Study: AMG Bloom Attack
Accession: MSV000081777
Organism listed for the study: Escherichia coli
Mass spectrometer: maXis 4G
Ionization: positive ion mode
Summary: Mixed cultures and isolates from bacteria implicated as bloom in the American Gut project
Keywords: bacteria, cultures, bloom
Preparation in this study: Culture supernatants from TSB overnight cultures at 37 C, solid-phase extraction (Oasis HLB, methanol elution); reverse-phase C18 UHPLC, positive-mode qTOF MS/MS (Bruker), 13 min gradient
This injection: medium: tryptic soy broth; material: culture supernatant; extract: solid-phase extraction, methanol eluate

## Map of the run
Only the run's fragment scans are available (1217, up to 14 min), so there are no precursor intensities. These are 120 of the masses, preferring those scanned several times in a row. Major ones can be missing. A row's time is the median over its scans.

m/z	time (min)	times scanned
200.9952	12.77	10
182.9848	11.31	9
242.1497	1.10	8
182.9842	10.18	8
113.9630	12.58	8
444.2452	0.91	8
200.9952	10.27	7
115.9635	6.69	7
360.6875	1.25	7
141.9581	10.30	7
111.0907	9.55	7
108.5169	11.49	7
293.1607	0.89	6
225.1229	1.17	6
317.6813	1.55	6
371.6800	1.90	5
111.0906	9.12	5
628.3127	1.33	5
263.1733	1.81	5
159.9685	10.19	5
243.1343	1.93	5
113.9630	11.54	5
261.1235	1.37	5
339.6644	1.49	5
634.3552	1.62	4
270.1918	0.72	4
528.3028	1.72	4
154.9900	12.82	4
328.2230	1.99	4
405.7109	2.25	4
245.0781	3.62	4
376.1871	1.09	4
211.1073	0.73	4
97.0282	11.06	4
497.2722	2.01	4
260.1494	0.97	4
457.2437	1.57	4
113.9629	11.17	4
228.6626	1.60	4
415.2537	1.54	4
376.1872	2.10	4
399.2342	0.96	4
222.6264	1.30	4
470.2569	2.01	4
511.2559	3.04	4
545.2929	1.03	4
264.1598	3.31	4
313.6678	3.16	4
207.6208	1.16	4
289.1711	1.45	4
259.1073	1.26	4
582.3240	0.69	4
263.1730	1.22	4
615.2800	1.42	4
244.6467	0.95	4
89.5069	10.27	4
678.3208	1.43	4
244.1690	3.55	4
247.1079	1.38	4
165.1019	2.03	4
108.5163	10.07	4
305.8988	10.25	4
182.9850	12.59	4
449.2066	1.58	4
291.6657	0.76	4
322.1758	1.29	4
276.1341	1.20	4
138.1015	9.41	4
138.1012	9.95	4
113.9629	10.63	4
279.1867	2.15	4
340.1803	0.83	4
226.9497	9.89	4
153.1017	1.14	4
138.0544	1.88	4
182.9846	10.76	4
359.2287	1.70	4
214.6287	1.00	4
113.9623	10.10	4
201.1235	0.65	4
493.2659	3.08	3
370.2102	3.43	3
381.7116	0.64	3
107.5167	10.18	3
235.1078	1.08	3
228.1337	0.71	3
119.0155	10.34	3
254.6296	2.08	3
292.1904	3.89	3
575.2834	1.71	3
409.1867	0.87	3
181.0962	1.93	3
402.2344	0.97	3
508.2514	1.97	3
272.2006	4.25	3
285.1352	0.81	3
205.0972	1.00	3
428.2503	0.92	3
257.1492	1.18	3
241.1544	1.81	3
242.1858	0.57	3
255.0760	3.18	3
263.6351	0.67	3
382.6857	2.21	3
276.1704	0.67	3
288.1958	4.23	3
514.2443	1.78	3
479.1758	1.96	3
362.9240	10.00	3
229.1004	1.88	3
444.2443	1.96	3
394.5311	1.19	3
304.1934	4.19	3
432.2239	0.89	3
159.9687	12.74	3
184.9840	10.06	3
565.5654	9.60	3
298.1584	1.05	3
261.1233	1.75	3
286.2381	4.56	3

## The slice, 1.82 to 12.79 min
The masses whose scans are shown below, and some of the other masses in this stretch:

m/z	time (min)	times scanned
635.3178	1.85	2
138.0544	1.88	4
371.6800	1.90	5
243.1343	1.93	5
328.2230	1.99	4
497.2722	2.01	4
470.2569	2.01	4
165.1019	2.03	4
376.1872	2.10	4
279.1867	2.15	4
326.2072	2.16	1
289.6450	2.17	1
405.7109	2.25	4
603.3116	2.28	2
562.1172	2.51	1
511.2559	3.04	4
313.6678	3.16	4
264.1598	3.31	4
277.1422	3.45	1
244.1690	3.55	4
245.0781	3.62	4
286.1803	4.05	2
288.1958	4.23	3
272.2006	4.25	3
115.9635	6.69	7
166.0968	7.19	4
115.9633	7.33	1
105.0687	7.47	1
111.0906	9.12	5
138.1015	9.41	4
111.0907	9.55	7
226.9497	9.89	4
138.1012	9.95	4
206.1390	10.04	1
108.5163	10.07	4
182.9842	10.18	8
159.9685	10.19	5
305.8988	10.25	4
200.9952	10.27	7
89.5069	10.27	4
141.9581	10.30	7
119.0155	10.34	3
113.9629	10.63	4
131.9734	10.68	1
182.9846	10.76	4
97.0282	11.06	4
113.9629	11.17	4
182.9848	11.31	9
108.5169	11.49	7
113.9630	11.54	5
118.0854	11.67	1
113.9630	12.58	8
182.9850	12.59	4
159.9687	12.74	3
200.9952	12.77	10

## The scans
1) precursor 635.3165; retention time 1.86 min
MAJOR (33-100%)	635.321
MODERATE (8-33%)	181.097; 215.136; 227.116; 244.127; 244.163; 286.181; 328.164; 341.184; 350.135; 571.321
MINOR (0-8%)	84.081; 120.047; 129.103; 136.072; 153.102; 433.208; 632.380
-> By mass alone: 84.081 C5H10N+. Possible markers: 84.081 (lysine or pipecolate immonium). No confident formula. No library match.

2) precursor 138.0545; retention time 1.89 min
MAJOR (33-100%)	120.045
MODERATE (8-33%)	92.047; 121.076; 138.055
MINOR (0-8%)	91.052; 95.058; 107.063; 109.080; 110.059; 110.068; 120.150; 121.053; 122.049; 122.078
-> Precursor loses H2O to 120.045. Candidate ion formulas, none certain: C7H8NO2+, score 0.90. If right, neutral C7H7NO2, [M+H]+. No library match.

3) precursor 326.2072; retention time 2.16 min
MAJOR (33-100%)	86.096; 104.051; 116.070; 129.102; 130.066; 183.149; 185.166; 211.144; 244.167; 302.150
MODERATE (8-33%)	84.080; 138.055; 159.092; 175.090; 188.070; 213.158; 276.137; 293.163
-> Ion formula probably C16H28N3O4+. This spectrum alone may not be enough to confirm it.
Peak assignments: 213.158: C11H21N2O2+ | 211.144: C11H19N2O2+ | 185.166: C10H21N2O+ | 183.149: C10H19N2O+ | 159.092: C10H11N2+ | 138.055: C7H8NO2+ | 130.066: C9H8N+ | 129.102: C6H13N2O+ | 116.070: C5H10NO2+ | 86.096: C5H12N+ | 84.080: C5H10N+

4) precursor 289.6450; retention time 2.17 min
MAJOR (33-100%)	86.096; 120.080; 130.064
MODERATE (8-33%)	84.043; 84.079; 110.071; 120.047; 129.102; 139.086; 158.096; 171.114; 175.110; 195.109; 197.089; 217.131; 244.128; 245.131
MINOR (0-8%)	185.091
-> By mass alone: 86.096 C5H12N+, 84.079 C5H10N+. Possible markers: 86.096 (leucine or isoleucine immonium), 84.079 (lysine or pipecolate immonium). No confident formula. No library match.

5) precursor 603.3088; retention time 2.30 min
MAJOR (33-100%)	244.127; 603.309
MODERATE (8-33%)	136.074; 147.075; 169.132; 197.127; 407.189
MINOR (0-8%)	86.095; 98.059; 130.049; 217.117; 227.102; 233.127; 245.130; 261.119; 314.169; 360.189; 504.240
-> Likely CC(C)C(N)C(=O)N1CCCC1C(=O)NC(Cc1ccc(O)cc1)C(=O)N1CCCC1C(=O)NC(CCC(N)=O)C(=O)O or a close isomer (C29H42N6O8, [M+H]+).
Peak assignments: 603.309: C29H43N6O8+ (precursor) | 504.240: C24H34N5O7+ (loss of C5H9NO) | 244.127: C10H18N3O4+ | 233.127: C13H17N2O2+ | 197.127: C10H17N2O2+ | 147.075: C5H11N2O3+ | 130.049: C5H8NO3+

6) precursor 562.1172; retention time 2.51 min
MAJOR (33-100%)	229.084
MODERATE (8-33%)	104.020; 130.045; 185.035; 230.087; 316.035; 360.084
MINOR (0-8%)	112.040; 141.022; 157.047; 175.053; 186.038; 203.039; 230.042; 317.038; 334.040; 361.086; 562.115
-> Candidate ion formulas, none certain: C21H28N3O11S2+, score 0.09. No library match.

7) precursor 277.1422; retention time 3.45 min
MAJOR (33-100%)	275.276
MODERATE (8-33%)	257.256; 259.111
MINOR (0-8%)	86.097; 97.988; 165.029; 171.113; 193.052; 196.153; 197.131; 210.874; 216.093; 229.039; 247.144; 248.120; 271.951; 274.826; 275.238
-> Ion formula probably C14H22NaO4+. This ion alone may not settle the call. Some main peaks are unassigned, so the spectrum may be mixed.

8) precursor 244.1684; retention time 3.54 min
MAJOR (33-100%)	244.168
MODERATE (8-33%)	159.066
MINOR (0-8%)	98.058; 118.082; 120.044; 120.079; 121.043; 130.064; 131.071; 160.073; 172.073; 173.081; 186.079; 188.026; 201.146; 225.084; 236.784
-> Likely formula C16H21NO ([M+H]+, ion C16H22NO+). A better scan would help confirm this.
Peak assignments: 244.168: C16H22NO+ (precursor) | 130.064: C9H8N+ | 120.079: C8H10N+ | 120.044: C7H6NO+
Candidates for C16H21NO [M+H]+, with the chance of each: 0.16 HHQ, CCCCCCCc1cc(=O)c2ccccc2[nH]1 | 0.05 2-(5-methylhexyl)-1H-quinolin-4-one, CC(C)CCCCc1cc(=O)c2ccccc2[nH]1 | 0.79 something else

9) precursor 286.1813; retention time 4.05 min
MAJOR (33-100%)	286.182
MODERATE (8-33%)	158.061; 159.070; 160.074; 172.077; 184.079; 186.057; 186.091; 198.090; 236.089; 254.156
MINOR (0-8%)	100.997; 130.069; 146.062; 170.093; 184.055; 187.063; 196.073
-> Likely formula C18H23NO2 ([M+H]+, ion C18H24NO2+).

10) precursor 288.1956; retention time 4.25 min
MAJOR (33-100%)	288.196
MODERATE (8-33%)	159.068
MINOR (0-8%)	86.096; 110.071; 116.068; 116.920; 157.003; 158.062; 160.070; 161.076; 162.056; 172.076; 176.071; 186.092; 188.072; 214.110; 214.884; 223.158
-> Ion formula probably C18H26NO2+.
Peak assignments: 288.196: C18H26NO2+ (precursor) | 188.072: C11H10NO2+ | 186.092: C12H12NO+ | 176.071: C10H10NO2+ | 172.076: C11H10NO+ | 162.056: C9H8NO2+ | 86.096: C5H12N+

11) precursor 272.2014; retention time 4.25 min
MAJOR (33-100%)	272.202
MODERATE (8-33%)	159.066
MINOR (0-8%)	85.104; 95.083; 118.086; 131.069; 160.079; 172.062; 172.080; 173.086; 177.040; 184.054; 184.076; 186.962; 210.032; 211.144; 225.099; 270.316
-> [M+H]+ of C18H25NO; best candidate, uncertain: 2-Nonylquinolin-4(1h)-One, CCCCCCCCCc1cc(=O)c2ccccc2[nH]1.

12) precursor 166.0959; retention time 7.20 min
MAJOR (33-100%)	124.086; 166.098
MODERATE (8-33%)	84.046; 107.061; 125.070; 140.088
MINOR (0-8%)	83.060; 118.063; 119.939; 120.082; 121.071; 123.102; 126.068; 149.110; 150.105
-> Likely formula C8H11N3O ([M+H]+, ion C8H12N3O+). A better scan would help confirm this.
Peak assignments: 166.098: C8H12N3O+ (precursor) | 125.070: C6H9N2O+ (loss of C2H3N) | 124.086: C6H10N3+ (loss of C2H2O) | 107.061: C6H7N2+ (loss of C2H5NO) | 84.046: C4H6NO+ (loss of C4H6N2) | 83.060: C4H7N2+ (loss of C4H5NO)
Candidates for C8H11N3O [M+H]+, with the chance of each: 0.07 N-(2,5-dimethylpyrimidin-4-yl)acetamide, CC(=O)Nc1nc(C)ncc1C (in silico) | 0.03 CC(=O)Nc1cnc(C)nc1C (in silico) | 0.03 CC(=O)Nc1nc(C)cnc1C (in silico) | 0.87 something else

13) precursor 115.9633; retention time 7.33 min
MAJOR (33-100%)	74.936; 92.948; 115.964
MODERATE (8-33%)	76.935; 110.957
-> Reads as inorganic or metal-containing ion.

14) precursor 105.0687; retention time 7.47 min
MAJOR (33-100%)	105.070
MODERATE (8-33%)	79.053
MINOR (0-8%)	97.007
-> Ion formula probably C8H9+. A better scan would help confirm this.
Peak assignments: 105.070: C8H9+ (precursor) | 79.053: C6H7+ (loss of C2H2)

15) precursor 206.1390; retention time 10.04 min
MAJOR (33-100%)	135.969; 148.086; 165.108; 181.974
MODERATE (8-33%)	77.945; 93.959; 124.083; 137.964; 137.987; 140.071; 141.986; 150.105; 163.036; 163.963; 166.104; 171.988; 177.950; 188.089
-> Ion formula probably C10H16N5+. A better scan would help confirm this. Some main peaks are unassigned, so the spectrum may be mixed.

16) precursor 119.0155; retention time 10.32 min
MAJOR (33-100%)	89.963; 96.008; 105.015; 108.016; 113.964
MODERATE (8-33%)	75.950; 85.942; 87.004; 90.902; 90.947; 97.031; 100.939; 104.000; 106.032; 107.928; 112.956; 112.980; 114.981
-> Reads as inorganic or metal-containing ion. A better scan would help confirm this.

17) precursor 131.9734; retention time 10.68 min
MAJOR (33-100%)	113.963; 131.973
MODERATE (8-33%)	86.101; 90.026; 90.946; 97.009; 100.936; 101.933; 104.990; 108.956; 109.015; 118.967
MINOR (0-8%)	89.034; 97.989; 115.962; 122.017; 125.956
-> Reads as inorganic or metal-containing ion.

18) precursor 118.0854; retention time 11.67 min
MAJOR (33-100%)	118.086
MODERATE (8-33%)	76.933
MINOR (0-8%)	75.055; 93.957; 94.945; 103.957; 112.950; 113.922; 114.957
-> Ion formula C5H12NO2+; adduct and structure open. A better scan would help confirm this.

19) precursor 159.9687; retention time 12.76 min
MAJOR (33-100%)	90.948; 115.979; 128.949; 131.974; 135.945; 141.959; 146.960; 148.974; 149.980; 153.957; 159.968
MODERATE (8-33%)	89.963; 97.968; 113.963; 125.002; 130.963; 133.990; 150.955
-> Reads as inorganic or metal-containing ion. A better scan would help confirm this.

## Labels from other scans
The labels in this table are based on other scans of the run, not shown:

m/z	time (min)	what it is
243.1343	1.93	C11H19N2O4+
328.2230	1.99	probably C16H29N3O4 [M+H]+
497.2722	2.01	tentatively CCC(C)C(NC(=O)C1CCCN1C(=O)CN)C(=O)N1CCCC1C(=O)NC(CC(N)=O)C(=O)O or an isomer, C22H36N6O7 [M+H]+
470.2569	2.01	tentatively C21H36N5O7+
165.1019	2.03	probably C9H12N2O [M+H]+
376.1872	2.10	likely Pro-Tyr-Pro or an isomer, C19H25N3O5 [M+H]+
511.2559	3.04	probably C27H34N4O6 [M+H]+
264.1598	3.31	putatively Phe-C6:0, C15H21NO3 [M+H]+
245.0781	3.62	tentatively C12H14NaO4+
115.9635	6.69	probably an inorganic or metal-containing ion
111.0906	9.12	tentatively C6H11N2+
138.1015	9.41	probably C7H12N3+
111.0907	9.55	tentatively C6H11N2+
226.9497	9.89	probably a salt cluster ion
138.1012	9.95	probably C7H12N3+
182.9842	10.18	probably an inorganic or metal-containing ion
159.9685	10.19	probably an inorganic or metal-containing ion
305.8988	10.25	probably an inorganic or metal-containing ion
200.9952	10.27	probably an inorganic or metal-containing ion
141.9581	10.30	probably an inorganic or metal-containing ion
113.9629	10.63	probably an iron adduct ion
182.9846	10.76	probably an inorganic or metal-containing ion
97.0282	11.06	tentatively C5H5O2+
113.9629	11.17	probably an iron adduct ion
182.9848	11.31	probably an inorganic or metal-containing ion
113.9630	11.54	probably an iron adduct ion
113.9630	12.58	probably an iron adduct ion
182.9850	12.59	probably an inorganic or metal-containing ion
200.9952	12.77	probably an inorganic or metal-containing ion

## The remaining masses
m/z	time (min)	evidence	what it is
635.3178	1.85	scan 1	not assigned
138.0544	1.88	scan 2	not assigned
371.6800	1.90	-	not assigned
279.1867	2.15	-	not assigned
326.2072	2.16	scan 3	tentatively C16H28N3O4+
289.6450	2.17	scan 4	not assigned
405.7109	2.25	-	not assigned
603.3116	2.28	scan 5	likely CC(C)C(N)C(=O)N1CCCC1C(=O)NC(Cc1ccc(O)cc1)C(=O)N1CCCC1C(=O)NC(CCC(N)=O)C(=O)O or an isomer, C29H42N6O8 [M+H]+
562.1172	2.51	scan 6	not assigned
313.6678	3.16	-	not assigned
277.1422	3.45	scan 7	tentatively C14H22NaO4+ (the spectrum may be mixed)
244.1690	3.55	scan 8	probably C16H21NO [M+H]+
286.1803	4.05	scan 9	probably C18H23NO2 [M+H]+
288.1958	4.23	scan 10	tentatively C18H26NO2+
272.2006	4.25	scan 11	tentatively 2-Nonylquinolin-4(1h)-One, C18H25NO [M+H]+
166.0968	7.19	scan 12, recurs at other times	probably C8H11N3O [M+H]+ (perhaps background, or a peak's tail)
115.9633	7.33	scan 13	probably an inorganic or metal-containing ion
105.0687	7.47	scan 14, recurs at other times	tentatively C8H9+ (perhaps background, or a peak's tail)
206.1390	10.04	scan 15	tentatively C10H16N5+ (the spectrum may be mixed)
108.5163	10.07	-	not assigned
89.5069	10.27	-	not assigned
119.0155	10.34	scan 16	probably an inorganic or metal-containing ion
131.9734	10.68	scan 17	probably an inorganic or metal-containing ion
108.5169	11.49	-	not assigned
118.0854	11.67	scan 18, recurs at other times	probably C5H12NO2+ (perhaps background, or a peak's tail)
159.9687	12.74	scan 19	probably an inorganic or metal-containing ion